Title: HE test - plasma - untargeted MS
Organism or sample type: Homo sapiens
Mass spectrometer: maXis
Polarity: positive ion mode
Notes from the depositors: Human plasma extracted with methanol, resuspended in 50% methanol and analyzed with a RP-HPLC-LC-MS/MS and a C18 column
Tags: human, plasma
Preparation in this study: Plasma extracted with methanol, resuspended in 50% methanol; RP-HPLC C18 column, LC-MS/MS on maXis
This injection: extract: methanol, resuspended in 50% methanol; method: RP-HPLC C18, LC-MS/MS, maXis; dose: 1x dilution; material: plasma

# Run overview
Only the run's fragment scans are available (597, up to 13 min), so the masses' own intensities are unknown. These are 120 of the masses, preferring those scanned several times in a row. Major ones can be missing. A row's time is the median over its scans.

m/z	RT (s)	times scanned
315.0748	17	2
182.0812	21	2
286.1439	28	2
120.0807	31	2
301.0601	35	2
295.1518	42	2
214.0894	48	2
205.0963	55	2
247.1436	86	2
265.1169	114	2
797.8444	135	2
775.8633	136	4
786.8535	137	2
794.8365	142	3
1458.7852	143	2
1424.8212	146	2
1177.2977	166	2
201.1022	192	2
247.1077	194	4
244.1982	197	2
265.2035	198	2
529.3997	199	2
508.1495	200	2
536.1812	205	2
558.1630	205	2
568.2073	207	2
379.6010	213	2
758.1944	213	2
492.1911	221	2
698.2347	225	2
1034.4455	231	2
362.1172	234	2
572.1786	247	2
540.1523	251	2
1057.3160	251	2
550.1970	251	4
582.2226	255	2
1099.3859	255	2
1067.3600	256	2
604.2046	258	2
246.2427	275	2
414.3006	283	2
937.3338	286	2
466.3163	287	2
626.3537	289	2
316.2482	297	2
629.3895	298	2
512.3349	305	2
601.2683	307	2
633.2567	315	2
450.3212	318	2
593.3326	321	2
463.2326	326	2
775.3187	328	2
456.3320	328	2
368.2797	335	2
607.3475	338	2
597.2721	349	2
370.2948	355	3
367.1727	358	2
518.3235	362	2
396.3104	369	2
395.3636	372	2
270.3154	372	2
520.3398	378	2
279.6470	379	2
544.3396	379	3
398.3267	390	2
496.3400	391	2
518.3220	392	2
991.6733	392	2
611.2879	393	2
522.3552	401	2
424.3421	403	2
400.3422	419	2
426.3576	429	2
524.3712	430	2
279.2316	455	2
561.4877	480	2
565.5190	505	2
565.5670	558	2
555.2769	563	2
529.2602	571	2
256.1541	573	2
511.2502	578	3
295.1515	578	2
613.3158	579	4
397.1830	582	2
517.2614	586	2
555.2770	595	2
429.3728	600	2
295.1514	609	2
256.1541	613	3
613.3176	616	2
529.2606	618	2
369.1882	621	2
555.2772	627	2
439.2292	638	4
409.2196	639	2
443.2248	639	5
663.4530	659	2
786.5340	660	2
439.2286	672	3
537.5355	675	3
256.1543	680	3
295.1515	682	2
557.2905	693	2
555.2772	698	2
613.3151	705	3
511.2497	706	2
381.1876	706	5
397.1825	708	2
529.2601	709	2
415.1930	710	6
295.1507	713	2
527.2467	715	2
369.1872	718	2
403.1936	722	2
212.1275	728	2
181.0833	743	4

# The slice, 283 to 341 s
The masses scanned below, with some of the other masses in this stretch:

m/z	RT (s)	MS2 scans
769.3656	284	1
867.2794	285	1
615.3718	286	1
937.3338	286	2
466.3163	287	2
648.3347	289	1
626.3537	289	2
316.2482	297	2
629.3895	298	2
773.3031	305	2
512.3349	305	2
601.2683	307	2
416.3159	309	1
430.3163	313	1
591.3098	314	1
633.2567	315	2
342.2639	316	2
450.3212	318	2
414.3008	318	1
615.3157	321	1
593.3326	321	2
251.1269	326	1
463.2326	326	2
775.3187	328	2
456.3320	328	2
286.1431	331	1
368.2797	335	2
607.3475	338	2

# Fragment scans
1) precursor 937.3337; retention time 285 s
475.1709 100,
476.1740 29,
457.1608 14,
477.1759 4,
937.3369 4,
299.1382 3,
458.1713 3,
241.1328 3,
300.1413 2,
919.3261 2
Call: [M+H]+ of C45H52N4O18; a weak lead is Bilirubin diglucuronide, C=CC1=C(C)C(=Cc2[nH]c(Cc3[nH]c(C=C4NC(=O)C(C)=C4C=C)c(C)c3CCC(=O)OC3OC(C(=O)O)C(O)C(O)C3O)c(CCC(=O)OC3OC(C(=O)O)C(O)C(O)C3O)c2C)NC1=O or something close to it. Class: Tetrapyrroles and derivatives.
Possible structures for C45H52N4O18 [M+H]+ (probability):
- Bilirubin diglucuronide, C=CC1=C(C)C(=Cc2[nH]c(Cc3[nH]c(C=C4NC(=O)C(C)=C4C=C)c(C)c3CCC(=O)OC3OC(C(=O)O)C(O)C(O)C3O)c(CCC(=O)OC3OC(C(=O)O)C(O)C(O)C3O)c2C)NC1=O (30%)
- C=CC1=C(C)C(OC(=O)C2OC(O)C(O)C(O)C2O)=NC1=Cc1[nH]c(Cc2[nH]c(C=C3N=C(OC(=O)C4OC(O)C(O)C(O)C4O)C(C=C)=C3C)c(C)c2CCC(=O)O)c(CCC(=O)O)c1C (4%)
- none of these (66%)
Peak formulas, by exact mass:
- 937.3369 C45H53N4O18+ (precursor)
- 475.1709 C23H27N2O9+
- 457.1608 C23H25N2O8+

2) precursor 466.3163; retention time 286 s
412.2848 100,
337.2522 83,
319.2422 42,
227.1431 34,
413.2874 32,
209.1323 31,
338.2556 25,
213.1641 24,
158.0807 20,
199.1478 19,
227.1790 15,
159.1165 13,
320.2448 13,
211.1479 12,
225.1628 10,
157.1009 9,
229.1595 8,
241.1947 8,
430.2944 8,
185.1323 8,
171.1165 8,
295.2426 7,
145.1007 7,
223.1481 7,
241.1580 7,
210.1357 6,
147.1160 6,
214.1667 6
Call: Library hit: glycocholic acid; C26H43NO6; [M+H]+; CC(CCC(=O)NCC(=O)O)C1CCC2C3C(O)CC4CC(O)CCC4(C)C3CC(O)C12C. (Steroids and steroid derivatives).
Peak formulas, by exact mass:
- 412.2848 C26H38NO3+ (3 H2O lost)
- 337.2522 C24H33O+
- 319.2422 C24H31+
- 241.1947 C18H25+
- 241.1580 C17H21O+
- 229.1595 C16H21O+
- 227.1790 C17H23+
- 227.1431 C16H19O+
- 223.1481 C17H19+
- 213.1641 C16H21+
- 211.1479 C16H19+
- 209.1323 C16H17+
- 199.1478 C15H19+
- 185.1323 C14H17+
- 171.1165 C13H15+
- 159.1165 C12H15+
- 158.0807 C7H12NO3+ (piece *C(C)CCC(=O)NCC(=O)O)
- 157.1009 C12H13+
- 147.1160 C11H15+
- 145.1007 C11H13+

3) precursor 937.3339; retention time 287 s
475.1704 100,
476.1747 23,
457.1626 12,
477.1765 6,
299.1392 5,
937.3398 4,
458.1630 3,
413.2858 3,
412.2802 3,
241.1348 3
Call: [M+H]+ of C45H52N4O18; a weak lead is Bilirubin diglucuronide, C=CC1=C(C)C(=Cc2[nH]c(Cc3[nH]c(C=C4NC(=O)C(C)=C4C=C)c(C)c3CCC(=O)OC3OC(C(=O)O)C(O)C(O)C3O)c(CCC(=O)OC3OC(C(=O)O)C(O)C(O)C3O)c2C)NC1=O or something close to it. Class: Tetrapyrroles and derivatives.
Possible structures for C45H52N4O18 [M+H]+ (probability):
- Bilirubin diglucuronide, C=CC1=C(C)C(=Cc2[nH]c(Cc3[nH]c(C=C4NC(=O)C(C)=C4C=C)c(C)c3CCC(=O)OC3OC(C(=O)O)C(O)C(O)C3O)c(CCC(=O)OC3OC(C(=O)O)C(O)C(O)C3O)c2C)NC1=O (30%)
- C=CC1=C(C)C(OC(=O)C2OC(O)C(O)C(O)C2O)=NC1=Cc1[nH]c(Cc2[nH]c(C=C3N=C(OC(=O)C4OC(O)C(O)C(O)C4O)C(C=C)=C3C)c(C)c2CCC(=O)O)c(CCC(=O)O)c1C (4%)
- none of these (66%)
Peak formulas, by exact mass:
- 937.3398 C45H53N4O18+ (precursor)
- 457.1626 C11H29N4O15+
- 299.1392 C17H19N2O3+

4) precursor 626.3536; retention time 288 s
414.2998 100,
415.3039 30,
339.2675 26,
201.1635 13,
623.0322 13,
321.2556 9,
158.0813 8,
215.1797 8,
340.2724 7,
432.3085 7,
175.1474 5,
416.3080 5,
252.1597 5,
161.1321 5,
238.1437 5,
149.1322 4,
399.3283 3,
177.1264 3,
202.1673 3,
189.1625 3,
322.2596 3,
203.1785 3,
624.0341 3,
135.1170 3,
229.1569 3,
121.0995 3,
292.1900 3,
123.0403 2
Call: Likely formula C32H51NO11 ([M+H]+, ion C32H52NO11+). Class: Steroids and steroid derivatives.
Possible structures for C32H51NO11 [M+H]+ (probability):
- Glycochenodeoxycholic acid 3-glucuronide, CC(CCC(=O)NCC(=O)O)C1CCC2C3C(O)CC4CC(OC5OC(C(=O)O)C(O)C(O)C5O)CCC4(C)C3CCC12C (17%)
- CC(CCC(=O)NCC(=O)O)C1CCC2C3CCC4CC(OC5OC(C(=O)O)C(O)C(O)C5O)CCC4(C)C3CC(O)C12C (in silico) (12%)
- none of these (71%)
Peak formulas, by exact mass:
- 414.2998 C26H40NO3+
- 339.2675 C24H35O+
- 252.1597 C14H22NO3+
- 238.1437 C13H20NO3+
- 215.1797 C16H23+
- 201.1635 C15H21+
- 175.1474 C13H19+
- 161.1321 C12H17+
- 158.0813 C7H12NO3+
- 149.1322 C11H17+

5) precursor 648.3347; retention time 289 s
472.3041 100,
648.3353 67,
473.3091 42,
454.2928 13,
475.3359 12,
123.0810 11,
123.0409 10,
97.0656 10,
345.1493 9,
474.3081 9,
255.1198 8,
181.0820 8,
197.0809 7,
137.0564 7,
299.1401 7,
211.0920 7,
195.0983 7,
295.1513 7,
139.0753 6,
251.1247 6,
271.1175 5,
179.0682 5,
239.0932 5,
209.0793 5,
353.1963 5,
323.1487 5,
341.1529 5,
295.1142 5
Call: Appears at about the same time as scan 4, and together they fit one molecule, C32H51NO11, as [M+H]+ there and [M+Na]+ here. That would make the ion C32H51NNaO11+.
Possible structures for C32H51NO11 [M+Na]+ (probability):
- CC(CCC(=O)NCC(=O)O)C1CCC2C3CCC4CC(OC5OC(C(=O)O)C(O)C(O)C5O)CCC4(C)C3CC(O)C12C (in silico) (6%)
- Glycochenodeoxycholic acid 3-glucuronide, CC(CCC(=O)NCC(=O)O)C1CCC2C3C(O)CC4CC(OC5OC(C(=O)O)C(O)C(O)C5O)CCC4(C)C3CCC12C (5%)
- none of these (89%)
Peak formulas, by exact mass:
- 648.3353 C32H51NNaO11+ (precursor)
- 472.3041 C26H43NNaO5+
- 454.2928 C26H41NNaO4+
- 353.1963 C19H29O6+
- 345.1493 C23H21O3+
- 341.1529 C24H21O2+
- 323.1487 C17H23O6+
- 295.1513 C14H24NaO5+
- 271.1175 C13H19O6+
- 251.1247 C12H20NaO4+
- 139.0753 C8H11O2+
- 97.0656 C6H9O+

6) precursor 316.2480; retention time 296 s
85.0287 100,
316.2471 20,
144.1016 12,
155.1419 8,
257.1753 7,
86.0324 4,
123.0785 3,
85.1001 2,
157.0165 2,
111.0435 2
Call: Level 3: CAR 10:0 | C17H33NO4 | [M+H]+.
Peak formulas, by exact mass:
- 316.2471 C17H34NO4+ (precursor)
- 257.1753 C14H25O4+ (C3H9N lost)
- 144.1016 C7H14NO2+
- 85.0287 C4H5O2+

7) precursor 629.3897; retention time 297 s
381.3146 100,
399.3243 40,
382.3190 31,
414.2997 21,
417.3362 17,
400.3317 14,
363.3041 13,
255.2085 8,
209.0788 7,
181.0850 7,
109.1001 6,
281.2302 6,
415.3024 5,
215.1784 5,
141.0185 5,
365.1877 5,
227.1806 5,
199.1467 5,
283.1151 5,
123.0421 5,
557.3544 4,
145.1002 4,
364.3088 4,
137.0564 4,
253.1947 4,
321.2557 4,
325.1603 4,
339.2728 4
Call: The ion is C33H57O11+. This scan alone may not settle the call. Some main peaks are unassigned, so the spectrum may be mixed.

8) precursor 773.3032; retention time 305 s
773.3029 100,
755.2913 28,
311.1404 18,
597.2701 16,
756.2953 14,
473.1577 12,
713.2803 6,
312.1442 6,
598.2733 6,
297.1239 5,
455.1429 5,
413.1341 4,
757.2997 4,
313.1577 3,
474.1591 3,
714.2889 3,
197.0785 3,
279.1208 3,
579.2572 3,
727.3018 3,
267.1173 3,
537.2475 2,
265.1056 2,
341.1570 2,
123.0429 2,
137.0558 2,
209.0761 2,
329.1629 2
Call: Best ion formula, uncertain: C40H45N4O12+.
Peak formulas, by exact mass:
- 773.3029 C40H45N4O12+ (precursor)
- 755.2913 C40H43N4O11+ (H2O lost)
- 713.2803 C38H41N4O10+ (C2H4O2 lost)
- 597.2701 C34H37N4O6+
- 537.2475 C31H37O8+
- 473.1577 C26H23N3O6+•
- 455.1429 C20H25NO11+•
- 413.1341 C21H21N2O7+
- 313.1577 C21H19N3+•
- 297.1239 C17H17N2O3+
- 279.1208 C13H17N3O4+•
- 267.1173 C21H15+

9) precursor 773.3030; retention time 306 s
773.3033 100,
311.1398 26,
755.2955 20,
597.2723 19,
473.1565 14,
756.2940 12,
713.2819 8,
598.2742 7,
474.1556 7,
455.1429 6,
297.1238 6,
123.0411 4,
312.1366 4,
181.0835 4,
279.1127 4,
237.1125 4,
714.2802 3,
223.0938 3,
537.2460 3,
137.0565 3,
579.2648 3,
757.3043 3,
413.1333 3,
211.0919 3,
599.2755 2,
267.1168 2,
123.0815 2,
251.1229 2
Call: Best ion formula, uncertain: C40H45N4O12+.
Peak formulas, by exact mass:
- 773.3033 C40H45N4O12+ (precursor)
- 714.2802 C39H42N2O11+•
- 713.2819 C38H41N4O10+ (C2H4O2 lost)
- 537.2460 C29H35N3O7+•
- 474.1556 C27H24NO7+
- 473.1565 C23H25N2O9+
- 455.1429 C20H25NO11+•
- 311.1398 C18H19N2O3+
- 297.1238 C17H17N2O3+
- 279.1127 C17H15N2O2+
- 267.1168 C21H15+
- 251.1229 C9H19N2O6+
- 211.0919 C6H15N2O6+

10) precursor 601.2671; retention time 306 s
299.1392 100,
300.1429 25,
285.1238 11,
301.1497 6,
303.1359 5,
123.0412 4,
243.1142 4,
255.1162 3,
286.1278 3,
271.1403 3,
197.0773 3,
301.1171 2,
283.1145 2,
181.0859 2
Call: The ion is C33H37N4O7+. Class: Tetrapyrroles and derivatives.
Peak formulas, by exact mass:
- 301.1497 C12H21N4O5+
- 299.1392 C17H19N2O3+
- 285.1238 C16H17N2O3+

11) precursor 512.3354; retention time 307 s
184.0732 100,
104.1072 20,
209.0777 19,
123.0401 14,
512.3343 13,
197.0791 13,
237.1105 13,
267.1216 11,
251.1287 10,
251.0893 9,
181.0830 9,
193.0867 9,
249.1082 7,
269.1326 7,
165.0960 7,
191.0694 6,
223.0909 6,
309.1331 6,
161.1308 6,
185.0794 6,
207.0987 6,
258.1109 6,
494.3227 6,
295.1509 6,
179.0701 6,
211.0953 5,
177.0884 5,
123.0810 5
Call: Best ion formula, uncertain: C24H51NO8P+. Class: Glycerophospholipids.
Peak formulas, by exact mass:
- 512.3343 C24H51NO8P+ (precursor)
- 494.3227 C24H49NO7P+ (H2O lost)
- 258.1109 C8H21NO6P+
- 251.1287 C14H19O4+
- 191.0694 C11H11O3+
- 184.0732 C5H15NO4P+
- 104.1072 C5H14NO+

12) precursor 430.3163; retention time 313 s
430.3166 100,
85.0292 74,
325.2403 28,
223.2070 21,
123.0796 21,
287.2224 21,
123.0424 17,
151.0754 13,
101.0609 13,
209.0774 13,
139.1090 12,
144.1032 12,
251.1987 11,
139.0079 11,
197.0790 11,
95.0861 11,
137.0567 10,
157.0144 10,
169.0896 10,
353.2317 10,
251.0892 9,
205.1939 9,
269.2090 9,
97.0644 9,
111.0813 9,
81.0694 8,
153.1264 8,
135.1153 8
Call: Lipid: CAR 16:1;O2 (C23H43NO6, [M+H]+).
Peak formulas, by exact mass:
- 430.3166 C23H44NO6+ (precursor)
- 353.2317 C20H33O5+
- 325.2403 C22H31NO+•
- 287.2224 C16H31O4+
- 169.0896 C12H11N+•
- 151.0754 C9H11O2+
- 111.0813 C7H11O+
- 97.0644 C6H9O+
- 95.0861 C7H11+
- 85.0292 C4H5O2+
- 81.0694 C6H9+

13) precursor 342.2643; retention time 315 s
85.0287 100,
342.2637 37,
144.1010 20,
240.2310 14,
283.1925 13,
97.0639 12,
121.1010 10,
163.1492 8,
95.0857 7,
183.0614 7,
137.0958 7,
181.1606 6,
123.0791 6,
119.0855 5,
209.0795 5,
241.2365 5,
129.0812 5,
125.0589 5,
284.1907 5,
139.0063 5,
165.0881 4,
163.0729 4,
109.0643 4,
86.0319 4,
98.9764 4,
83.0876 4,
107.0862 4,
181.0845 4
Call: Best ion formula, uncertain: C19H36NO4+. This scan alone may not settle the call.
Peak formulas, by exact mass:
- 342.2637 C19H36NO4+ (precursor)
- 144.1010 C7H14NO2+
- 137.0958 C9H13O+
- 125.0589 C7H9O2+
- 121.1010 C9H13+
- 119.0855 C9H11+
- 109.0643 C7H9O+
- 97.0639 C6H9O+
- 95.0857 C7H11+
- 85.0287 C4H5O2+

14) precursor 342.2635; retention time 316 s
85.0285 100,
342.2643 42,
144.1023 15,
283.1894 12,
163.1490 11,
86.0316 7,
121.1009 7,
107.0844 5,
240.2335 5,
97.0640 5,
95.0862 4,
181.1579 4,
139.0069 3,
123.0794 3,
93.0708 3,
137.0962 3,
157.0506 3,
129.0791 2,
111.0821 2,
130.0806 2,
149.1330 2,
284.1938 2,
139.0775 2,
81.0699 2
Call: CAR 12:1, C19H35NO4, [M+H]+; acylcarnitine by its class-specific fragments. The chain is known only by its carbons and double bonds.
Peak formulas, by exact mass:
- 342.2643 C19H36NO4+ (precursor)
- 283.1894 C16H27O4+ (C3H9N lost)
- 163.1490 C12H19+
- 144.1023 C7H14NO2+
- 121.1009 C9H13+
- 97.0640 C6H9O+
- 85.0285 C4H5O2+

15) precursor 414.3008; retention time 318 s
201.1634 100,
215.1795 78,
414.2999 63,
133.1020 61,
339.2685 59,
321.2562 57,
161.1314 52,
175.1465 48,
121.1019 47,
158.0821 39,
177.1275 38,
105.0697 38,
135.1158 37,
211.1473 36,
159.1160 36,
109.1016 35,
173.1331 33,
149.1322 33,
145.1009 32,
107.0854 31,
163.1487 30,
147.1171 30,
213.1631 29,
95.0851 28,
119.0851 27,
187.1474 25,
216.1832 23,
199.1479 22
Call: The ion is C26H40NO3+. Class: Steroids and steroid derivatives. Possibly formed in the source.
Peak formulas, by exact mass:
- 414.2999 C26H40NO3+ (precursor)
- 339.2685 C24H35O+ (C2H5NO2 lost)
- 215.1795 C16H23+
- 213.1631 C16H21+
- 211.1473 C16H19+
- 201.1634 C15H21+
- 199.1479 C15H19+
- 187.1474 C14H19+
- 177.1275 C12H17O+
- 173.1331 C13H17+
- 163.1487 C12H19+
- 159.1160 C12H15+
- 158.0821 C7H12NO3+
- 149.1322 C11H17+
- 147.1171 C11H15+
- 145.1009 C11H13+
- 133.1020 C10H13+
- 121.1019 C9H13+
- 119.0851 C9H11+
- 109.1016 C8H13+
- 107.0854 C8H11+
- 105.0697 C8H9+
- 95.0851 C7H11+

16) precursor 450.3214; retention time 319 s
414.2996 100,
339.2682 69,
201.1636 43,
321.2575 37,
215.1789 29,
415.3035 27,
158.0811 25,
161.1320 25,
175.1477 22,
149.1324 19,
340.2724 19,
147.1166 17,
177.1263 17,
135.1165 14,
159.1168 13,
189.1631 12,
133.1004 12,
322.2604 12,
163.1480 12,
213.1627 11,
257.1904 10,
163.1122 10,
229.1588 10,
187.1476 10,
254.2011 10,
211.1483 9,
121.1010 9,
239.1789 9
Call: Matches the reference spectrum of Glycoursodeoxycholic acid. Formula C26H43NO5, ion [M+H]+, structure CC(CCC(=O)NCC(=O)O)C1CCC2C3C(O)CC4CC(O)CCC4(C)C3CCC12C. The spectrum does not separate it from glycodeoxycholic acid (CC(CCC(=O)NCC(=O)O)C1CCC2C3CCC4CC(O)CCC4(C)C3CC(O)C12C). (Lipids and lipid-like molecules / Steroids and steroid derivatives).
Peak formulas, by exact mass:
- 414.2996 C26H40NO3+ (2 H2O lost)
- 339.2682 C24H35O+
- 321.2575 C24H33+
- 257.1904 C18H25O+
- 239.1789 C18H23+
- 229.1588 C16H21O+
- 215.1789 C16H23+
- 211.1483 C16H19+
- 201.1636 C15H21+
- 189.1631 C14H21+
- 187.1476 C14H19+
- 175.1477 C13H19+
- 163.1480 C12H19+
- 163.1122 C11H15O+
- 161.1320 C12H17+
- 159.1168 C12H15+
- 158.0811 C7H12NO3+
- 149.1324 C11H17+
- 147.1166 C11H15+
- 135.1165 C10H15+
- 133.1004 C10H13+
- 121.1010 C9H13+

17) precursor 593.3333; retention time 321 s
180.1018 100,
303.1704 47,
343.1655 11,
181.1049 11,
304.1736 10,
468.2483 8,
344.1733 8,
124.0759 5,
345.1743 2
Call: [M+H]+ of C33H44N4O6; best candidate, uncertain: Urobilinogen, CCC1=C(C)C(Cc2[nH]c(Cc3[nH]c(CC4NC(=O)C(C)=C4CC)c(C)c3CCC(=O)O)c(CCC(=O)O)c2C)NC1=O. Class: Tetrapyrroles and derivatives.
Possible structures for C33H44N4O6 [M+H]+ (probability):
- Urobilinogen, CCC1=C(C)C(Cc2[nH]c(Cc3[nH]c(CC4NC(=O)C(C)=C4CC)c(C)c3CCC(=O)O)c(CCC(=O)O)c2C)NC1=O (65%)
- CCC1=C(C)C(Cc2[nH]c(Cc3[nH]c(CC4NC(=O)C(CC)=C4C)c(C)c3CCC(=O)O)c(CCC(=O)O)c2C)NC1=O (6%)
- none of these (29%)
Peak formulas, by exact mass:
- 468.2483 C26H34N3O5+
- 343.1655 C19H23N2O4+
- 303.1704 C17H23N2O3+
- 180.1018 C10H14NO2+
- 124.0759 C7H10NO+

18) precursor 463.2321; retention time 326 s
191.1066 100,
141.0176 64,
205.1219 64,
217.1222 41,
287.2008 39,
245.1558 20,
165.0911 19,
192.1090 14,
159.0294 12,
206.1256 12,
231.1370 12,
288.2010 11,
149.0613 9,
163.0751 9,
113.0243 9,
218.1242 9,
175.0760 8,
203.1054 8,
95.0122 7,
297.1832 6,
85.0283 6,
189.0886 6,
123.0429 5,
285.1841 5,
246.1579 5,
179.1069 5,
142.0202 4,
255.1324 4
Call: The ion is C25H35O8+.
Peak formulas, by exact mass:
- 287.2008 C19H27O2+
- 285.1841 C19H25O2+
- 231.1370 C15H19O2+
- 217.1222 C14H17O2+
- 205.1219 C13H17O2+
- 191.1066 C12H15O2+
- 179.1069 C11H15O2+
- 175.0760 C11H11O2+
- 165.0911 C10H13O2+
- 163.0751 C10H11O2+
- 159.0294 C6H7O5+
- 141.0176 C6H5O4+
- 113.0243 C5H5O3+
- 95.0122 C5H3O2+
- 85.0283 C4H5O2+

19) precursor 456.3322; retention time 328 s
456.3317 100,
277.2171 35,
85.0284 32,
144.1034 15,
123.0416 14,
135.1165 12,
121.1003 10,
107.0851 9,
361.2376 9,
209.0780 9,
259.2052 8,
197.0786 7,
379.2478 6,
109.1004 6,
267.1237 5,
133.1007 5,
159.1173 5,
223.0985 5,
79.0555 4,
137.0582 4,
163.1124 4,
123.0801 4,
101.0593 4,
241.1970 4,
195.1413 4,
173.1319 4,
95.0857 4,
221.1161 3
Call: Best ion formula, uncertain: C25H46NO6+.
Peak formulas, by exact mass:
- 456.3317 C25H46NO6+ (precursor)
- 379.2478 C22H35O5+
- 361.2376 C22H33O4+
- 277.2171 C18H29O2+
- 173.1319 C13H17+
- 163.1124 C11H15O+
- 159.1173 C12H15+
- 135.1165 C10H15+
- 133.1007 C10H13+
- 121.1003 C9H13+
- 109.1004 C8H13+
- 107.0851 C8H11+
- 101.0593 C5H9O2+
- 95.0857 C7H11+
- 85.0284 C4H5O2+

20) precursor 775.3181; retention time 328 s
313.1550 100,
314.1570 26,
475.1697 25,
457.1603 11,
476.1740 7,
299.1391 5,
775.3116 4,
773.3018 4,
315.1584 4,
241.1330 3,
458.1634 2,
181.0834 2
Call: Likely formula C40H46N4O12 ([M+H]+, ion C40H47N4O12+). Class: Tetrapyrroles and derivatives.
Peak formulas, by exact mass:
- 775.3116 C40H47N4O12+ (precursor)
- 475.1697 C23H27N2O9+
- 457.1603 C23H25N2O8+
- 313.1550 C18H21N2O3+
- 299.1391 C17H19N2O3+

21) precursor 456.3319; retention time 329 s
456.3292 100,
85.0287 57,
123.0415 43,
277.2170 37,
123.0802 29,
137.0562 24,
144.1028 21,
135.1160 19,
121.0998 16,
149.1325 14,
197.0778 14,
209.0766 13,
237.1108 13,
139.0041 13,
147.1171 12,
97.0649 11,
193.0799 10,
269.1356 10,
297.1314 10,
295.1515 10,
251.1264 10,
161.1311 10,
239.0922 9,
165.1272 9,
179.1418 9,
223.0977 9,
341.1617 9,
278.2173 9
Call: Fragments are those of a acylcarnitine. Mass fits CAR 18:2;O2, C25H45NO6, as [M+H]+.
Peak formulas, by exact mass:
- 456.3292 C25H46NO6+ (precursor)
- 277.2170 C18H29O2+
- 239.0922 C12H15O5+
- 165.1272 C11H17O+
- 149.1325 C11H17+
- 147.1171 C11H15+
- 144.1028 C7H14NO2+
- 135.1160 C10H15+
- 97.0649 C6H9O+
- 85.0287 C4H5O2+

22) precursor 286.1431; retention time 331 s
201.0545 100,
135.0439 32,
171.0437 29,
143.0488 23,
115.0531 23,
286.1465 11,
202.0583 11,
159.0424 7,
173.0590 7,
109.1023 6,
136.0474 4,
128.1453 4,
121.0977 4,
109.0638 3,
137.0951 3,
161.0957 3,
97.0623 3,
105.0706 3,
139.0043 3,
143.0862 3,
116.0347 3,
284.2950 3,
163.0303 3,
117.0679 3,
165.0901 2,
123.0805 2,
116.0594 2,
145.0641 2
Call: The ion is C17H20NO3+. Class: Benzodioxoles.
Peak formulas, by exact mass:
- 286.1465 C17H20NO3+ (precursor)
- 201.0545 C12H9O3+ (C5H11N lost)
- 173.0590 C11H9O2+
- 171.0437 C11H7O2+
- 143.0488 C10H7O+
- 135.0439 C8H7O2+

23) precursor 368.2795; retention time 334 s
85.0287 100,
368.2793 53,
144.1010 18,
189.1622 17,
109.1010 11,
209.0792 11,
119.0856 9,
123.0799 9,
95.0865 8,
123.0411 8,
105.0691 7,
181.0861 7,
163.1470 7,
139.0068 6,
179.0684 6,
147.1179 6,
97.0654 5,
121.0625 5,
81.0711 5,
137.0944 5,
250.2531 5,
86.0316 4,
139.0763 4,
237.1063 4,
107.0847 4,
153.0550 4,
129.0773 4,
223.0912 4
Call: CAR 14:2, C21H37NO4, [M+H]+; acylcarnitine by its class-specific fragments.
Peak formulas, by exact mass:
- 368.2793 C21H38NO4+ (precursor)
- 250.2531 C17H32N+
- 144.1010 C7H14NO2+
- 139.0763 C8H11O2+
- 119.0856 C9H11+
- 109.1010 C8H13+
- 105.0691 C8H9+
- 97.0654 C6H9O+
- 95.0865 C7H11+
- 85.0287 C4H5O2+

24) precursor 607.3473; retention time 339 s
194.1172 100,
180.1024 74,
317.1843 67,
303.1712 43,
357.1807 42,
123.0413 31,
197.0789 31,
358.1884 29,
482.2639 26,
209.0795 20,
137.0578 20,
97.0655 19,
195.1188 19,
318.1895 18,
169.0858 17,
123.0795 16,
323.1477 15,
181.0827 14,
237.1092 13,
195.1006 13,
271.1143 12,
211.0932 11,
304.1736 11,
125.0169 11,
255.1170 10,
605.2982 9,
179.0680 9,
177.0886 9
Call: Likely formula C34H46N4O6 ([M+H]+, ion C34H47N4O6+). Class: Tetrapyrroles and derivatives. This scan alone may not settle the call.
Peak formulas, by exact mass:
- 482.2639 C27H36N3O5+
- 358.1884 C20H26N2O4+•
- 357.1807 C20H25N2O4+
- 323.1477 C15H21N3O5+•
- 303.1712 C17H23N2O3+
- 211.0932 C6H15N2O6+
- 194.1172 C11H16NO2+
- 180.1024 C10H14NO2+
- 169.0858 C9H13O3+
- 97.0655 C6H9O+

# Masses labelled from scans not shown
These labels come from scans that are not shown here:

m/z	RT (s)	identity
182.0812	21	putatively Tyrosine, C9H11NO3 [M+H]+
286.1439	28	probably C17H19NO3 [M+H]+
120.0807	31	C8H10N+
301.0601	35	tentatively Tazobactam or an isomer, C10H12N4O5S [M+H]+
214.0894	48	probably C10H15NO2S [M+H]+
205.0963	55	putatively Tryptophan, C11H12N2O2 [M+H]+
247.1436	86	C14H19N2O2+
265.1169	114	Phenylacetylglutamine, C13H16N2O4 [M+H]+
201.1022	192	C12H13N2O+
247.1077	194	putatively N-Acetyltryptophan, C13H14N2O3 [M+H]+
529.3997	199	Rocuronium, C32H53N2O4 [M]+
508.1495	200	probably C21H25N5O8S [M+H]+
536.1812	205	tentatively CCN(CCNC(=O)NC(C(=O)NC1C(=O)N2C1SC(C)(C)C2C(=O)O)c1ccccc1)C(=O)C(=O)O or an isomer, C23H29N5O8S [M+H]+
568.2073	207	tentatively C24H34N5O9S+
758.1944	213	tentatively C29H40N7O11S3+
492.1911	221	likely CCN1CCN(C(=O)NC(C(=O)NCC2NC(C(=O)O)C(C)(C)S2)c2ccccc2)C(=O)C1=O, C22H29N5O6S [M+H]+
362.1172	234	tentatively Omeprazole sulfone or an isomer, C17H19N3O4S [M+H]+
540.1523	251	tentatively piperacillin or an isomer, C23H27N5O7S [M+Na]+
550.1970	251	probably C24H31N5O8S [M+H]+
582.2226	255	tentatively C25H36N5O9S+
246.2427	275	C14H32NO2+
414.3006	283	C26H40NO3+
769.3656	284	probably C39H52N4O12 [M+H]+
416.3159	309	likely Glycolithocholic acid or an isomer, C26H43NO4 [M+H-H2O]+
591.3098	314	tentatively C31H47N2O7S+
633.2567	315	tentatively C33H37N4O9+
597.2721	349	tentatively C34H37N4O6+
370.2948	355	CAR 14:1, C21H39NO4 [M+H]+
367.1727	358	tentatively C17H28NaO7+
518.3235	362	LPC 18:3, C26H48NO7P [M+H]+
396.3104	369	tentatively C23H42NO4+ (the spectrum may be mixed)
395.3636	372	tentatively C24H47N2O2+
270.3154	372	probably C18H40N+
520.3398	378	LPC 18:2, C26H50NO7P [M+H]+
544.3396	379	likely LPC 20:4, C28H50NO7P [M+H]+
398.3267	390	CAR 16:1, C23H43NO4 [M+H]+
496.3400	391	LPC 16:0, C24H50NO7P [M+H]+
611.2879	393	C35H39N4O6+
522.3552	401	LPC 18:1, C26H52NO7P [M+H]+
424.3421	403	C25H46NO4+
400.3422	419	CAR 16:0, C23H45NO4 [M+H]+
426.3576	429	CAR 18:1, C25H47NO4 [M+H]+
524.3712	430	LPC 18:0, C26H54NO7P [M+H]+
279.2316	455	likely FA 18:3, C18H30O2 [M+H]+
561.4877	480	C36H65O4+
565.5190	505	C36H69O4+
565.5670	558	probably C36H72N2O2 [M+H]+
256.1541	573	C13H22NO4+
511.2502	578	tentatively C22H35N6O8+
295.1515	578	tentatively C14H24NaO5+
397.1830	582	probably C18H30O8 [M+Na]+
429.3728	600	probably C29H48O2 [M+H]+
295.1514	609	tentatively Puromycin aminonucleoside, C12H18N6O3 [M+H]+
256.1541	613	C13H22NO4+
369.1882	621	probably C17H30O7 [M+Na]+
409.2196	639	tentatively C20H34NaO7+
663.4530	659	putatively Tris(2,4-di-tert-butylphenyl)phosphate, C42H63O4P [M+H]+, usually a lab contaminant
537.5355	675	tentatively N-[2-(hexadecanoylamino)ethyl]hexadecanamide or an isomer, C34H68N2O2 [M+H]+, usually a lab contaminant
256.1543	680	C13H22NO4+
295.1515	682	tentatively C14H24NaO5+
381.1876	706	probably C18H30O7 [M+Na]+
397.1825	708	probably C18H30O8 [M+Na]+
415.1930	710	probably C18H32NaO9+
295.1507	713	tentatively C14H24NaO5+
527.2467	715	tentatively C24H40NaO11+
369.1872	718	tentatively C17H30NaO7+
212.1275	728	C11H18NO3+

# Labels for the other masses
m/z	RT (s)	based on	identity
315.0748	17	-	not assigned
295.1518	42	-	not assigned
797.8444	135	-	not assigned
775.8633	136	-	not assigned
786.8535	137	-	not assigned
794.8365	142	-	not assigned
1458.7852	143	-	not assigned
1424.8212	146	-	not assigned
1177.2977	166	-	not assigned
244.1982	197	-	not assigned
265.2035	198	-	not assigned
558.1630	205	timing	probably [M+Na]+ of the molecule that gives 536.1812 (C23H29N5O8S)
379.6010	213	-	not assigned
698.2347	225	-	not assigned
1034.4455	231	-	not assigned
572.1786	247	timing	probably [M+Na]+ of the molecule that gives 550.1970 (C24H31N5O8S)
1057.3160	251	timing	probably [2M+Na]+ of the molecule that gives 540.1523 (tentatively piperacillin or an isomer)
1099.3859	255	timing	probably [2M+H]+ of the molecule that gives 550.1970 (C24H31N5O8S)
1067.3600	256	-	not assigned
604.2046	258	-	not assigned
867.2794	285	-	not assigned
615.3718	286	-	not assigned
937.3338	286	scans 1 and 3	tentatively Bilirubin diglucuronide or an isomer, C45H52N4O18 [M+H]+
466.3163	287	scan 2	putatively glycocholic acid, C26H43NO6 [M+H]+
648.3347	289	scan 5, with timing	probably [M+Na]+ of the molecule that gives 626.3537 (C32H51NO11)
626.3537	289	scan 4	probably C32H51NO11 [M+H]+
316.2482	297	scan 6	CAR 10:0, C17H33NO4 [M+H]+
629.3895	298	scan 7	probably C33H57O11+ (the spectrum may be mixed)
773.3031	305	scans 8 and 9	tentatively C40H45N4O12+
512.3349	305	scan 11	tentatively C24H51NO8P+
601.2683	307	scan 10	C33H37N4O7+
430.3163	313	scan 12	CAR 16:1;O2, C23H43NO6 [M+H]+
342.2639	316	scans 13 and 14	CAR 12:1, C19H35NO4 [M+H]+
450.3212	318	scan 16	putatively Glycoursodeoxycholic acid or an isomer, C26H43NO5 [M+H]+
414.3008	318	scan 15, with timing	probably [M+H-2H2O]+ of the molecule that gives 450.3212 (putatively Glycoursodeoxycholic acid or an isomer)
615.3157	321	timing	probably [M+Na]+ of the molecule that gives 593.3326 (tentatively Urobilinogen)
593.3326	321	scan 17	tentatively Urobilinogen, C33H44N4O6 [M+H]+
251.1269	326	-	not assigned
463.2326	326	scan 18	C25H35O8+
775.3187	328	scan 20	probably C40H46N4O12 [M+H]+
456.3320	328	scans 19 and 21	CAR 18:2;O2, C25H45NO6 [M+H]+
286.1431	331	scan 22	C17H20NO3+
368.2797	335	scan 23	CAR 14:2, C21H37NO4 [M+H]+
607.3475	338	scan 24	probably C34H46N4O6 [M+H]+
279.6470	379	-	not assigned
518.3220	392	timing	probably [M+Na]+ of the molecule that gives 496.3400 (LPC 16:0)
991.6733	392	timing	probably [2M+H]+ of the molecule that gives 496.3400 (LPC 16:0)
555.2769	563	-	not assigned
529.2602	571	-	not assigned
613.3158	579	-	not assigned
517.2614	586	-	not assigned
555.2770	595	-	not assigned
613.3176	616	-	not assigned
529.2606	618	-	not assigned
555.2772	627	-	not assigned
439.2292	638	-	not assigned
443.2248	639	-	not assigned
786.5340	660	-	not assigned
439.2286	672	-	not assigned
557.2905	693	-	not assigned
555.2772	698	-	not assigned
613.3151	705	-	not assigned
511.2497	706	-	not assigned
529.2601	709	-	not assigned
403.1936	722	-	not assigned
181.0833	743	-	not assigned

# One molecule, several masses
- At 205 s, 2 masses probably come from one molecule, tentatively CCN(CCNC(=O)NC(C(=O)NC1C(=O)N2C1SC(C)(C)C2C(=O)O)c1ccccc1)C(=O)C(=O)O or an isomer (C23H29N5O8S): 536.1812 [M+H]+ and 558.1630 [M+Na]+.
- At 251 s, 2 masses probably come from one molecule, tentatively piperacillin or an isomer (C23H27N5O7S): 540.1523 [M+Na]+ and 1057.3160 [2M+Na]+.
- At 251 s, 3 masses probably come from one molecule, C24H31N5O8S: 550.1970 [M+H]+, 572.1786 [M+Na]+ and 1099.3859 [2M+H]+.
- At 289 s, 2 masses probably come from one molecule, C32H51NO11: 626.3537 [M+H]+ and 648.3347 [M+Na]+.
- At 318 s, 2 masses probably come from one molecule, putatively Glycoursodeoxycholic acid or an isomer (C26H43NO5): 450.3212 [M+H]+ and 414.3008 [M+H-2H2O]+.
- At 321 s, 2 masses probably come from one molecule, tentatively Urobilinogen (C33H44N4O6): 593.3326 [M+H]+ and 615.3157 [M+Na]+.
- At 391 s, 3 masses probably come from one molecule, LPC 16:0 (C24H50NO7P): 496.3400 [M+H]+, 518.3220 [M+Na]+ and 991.6733 [2M+H]+.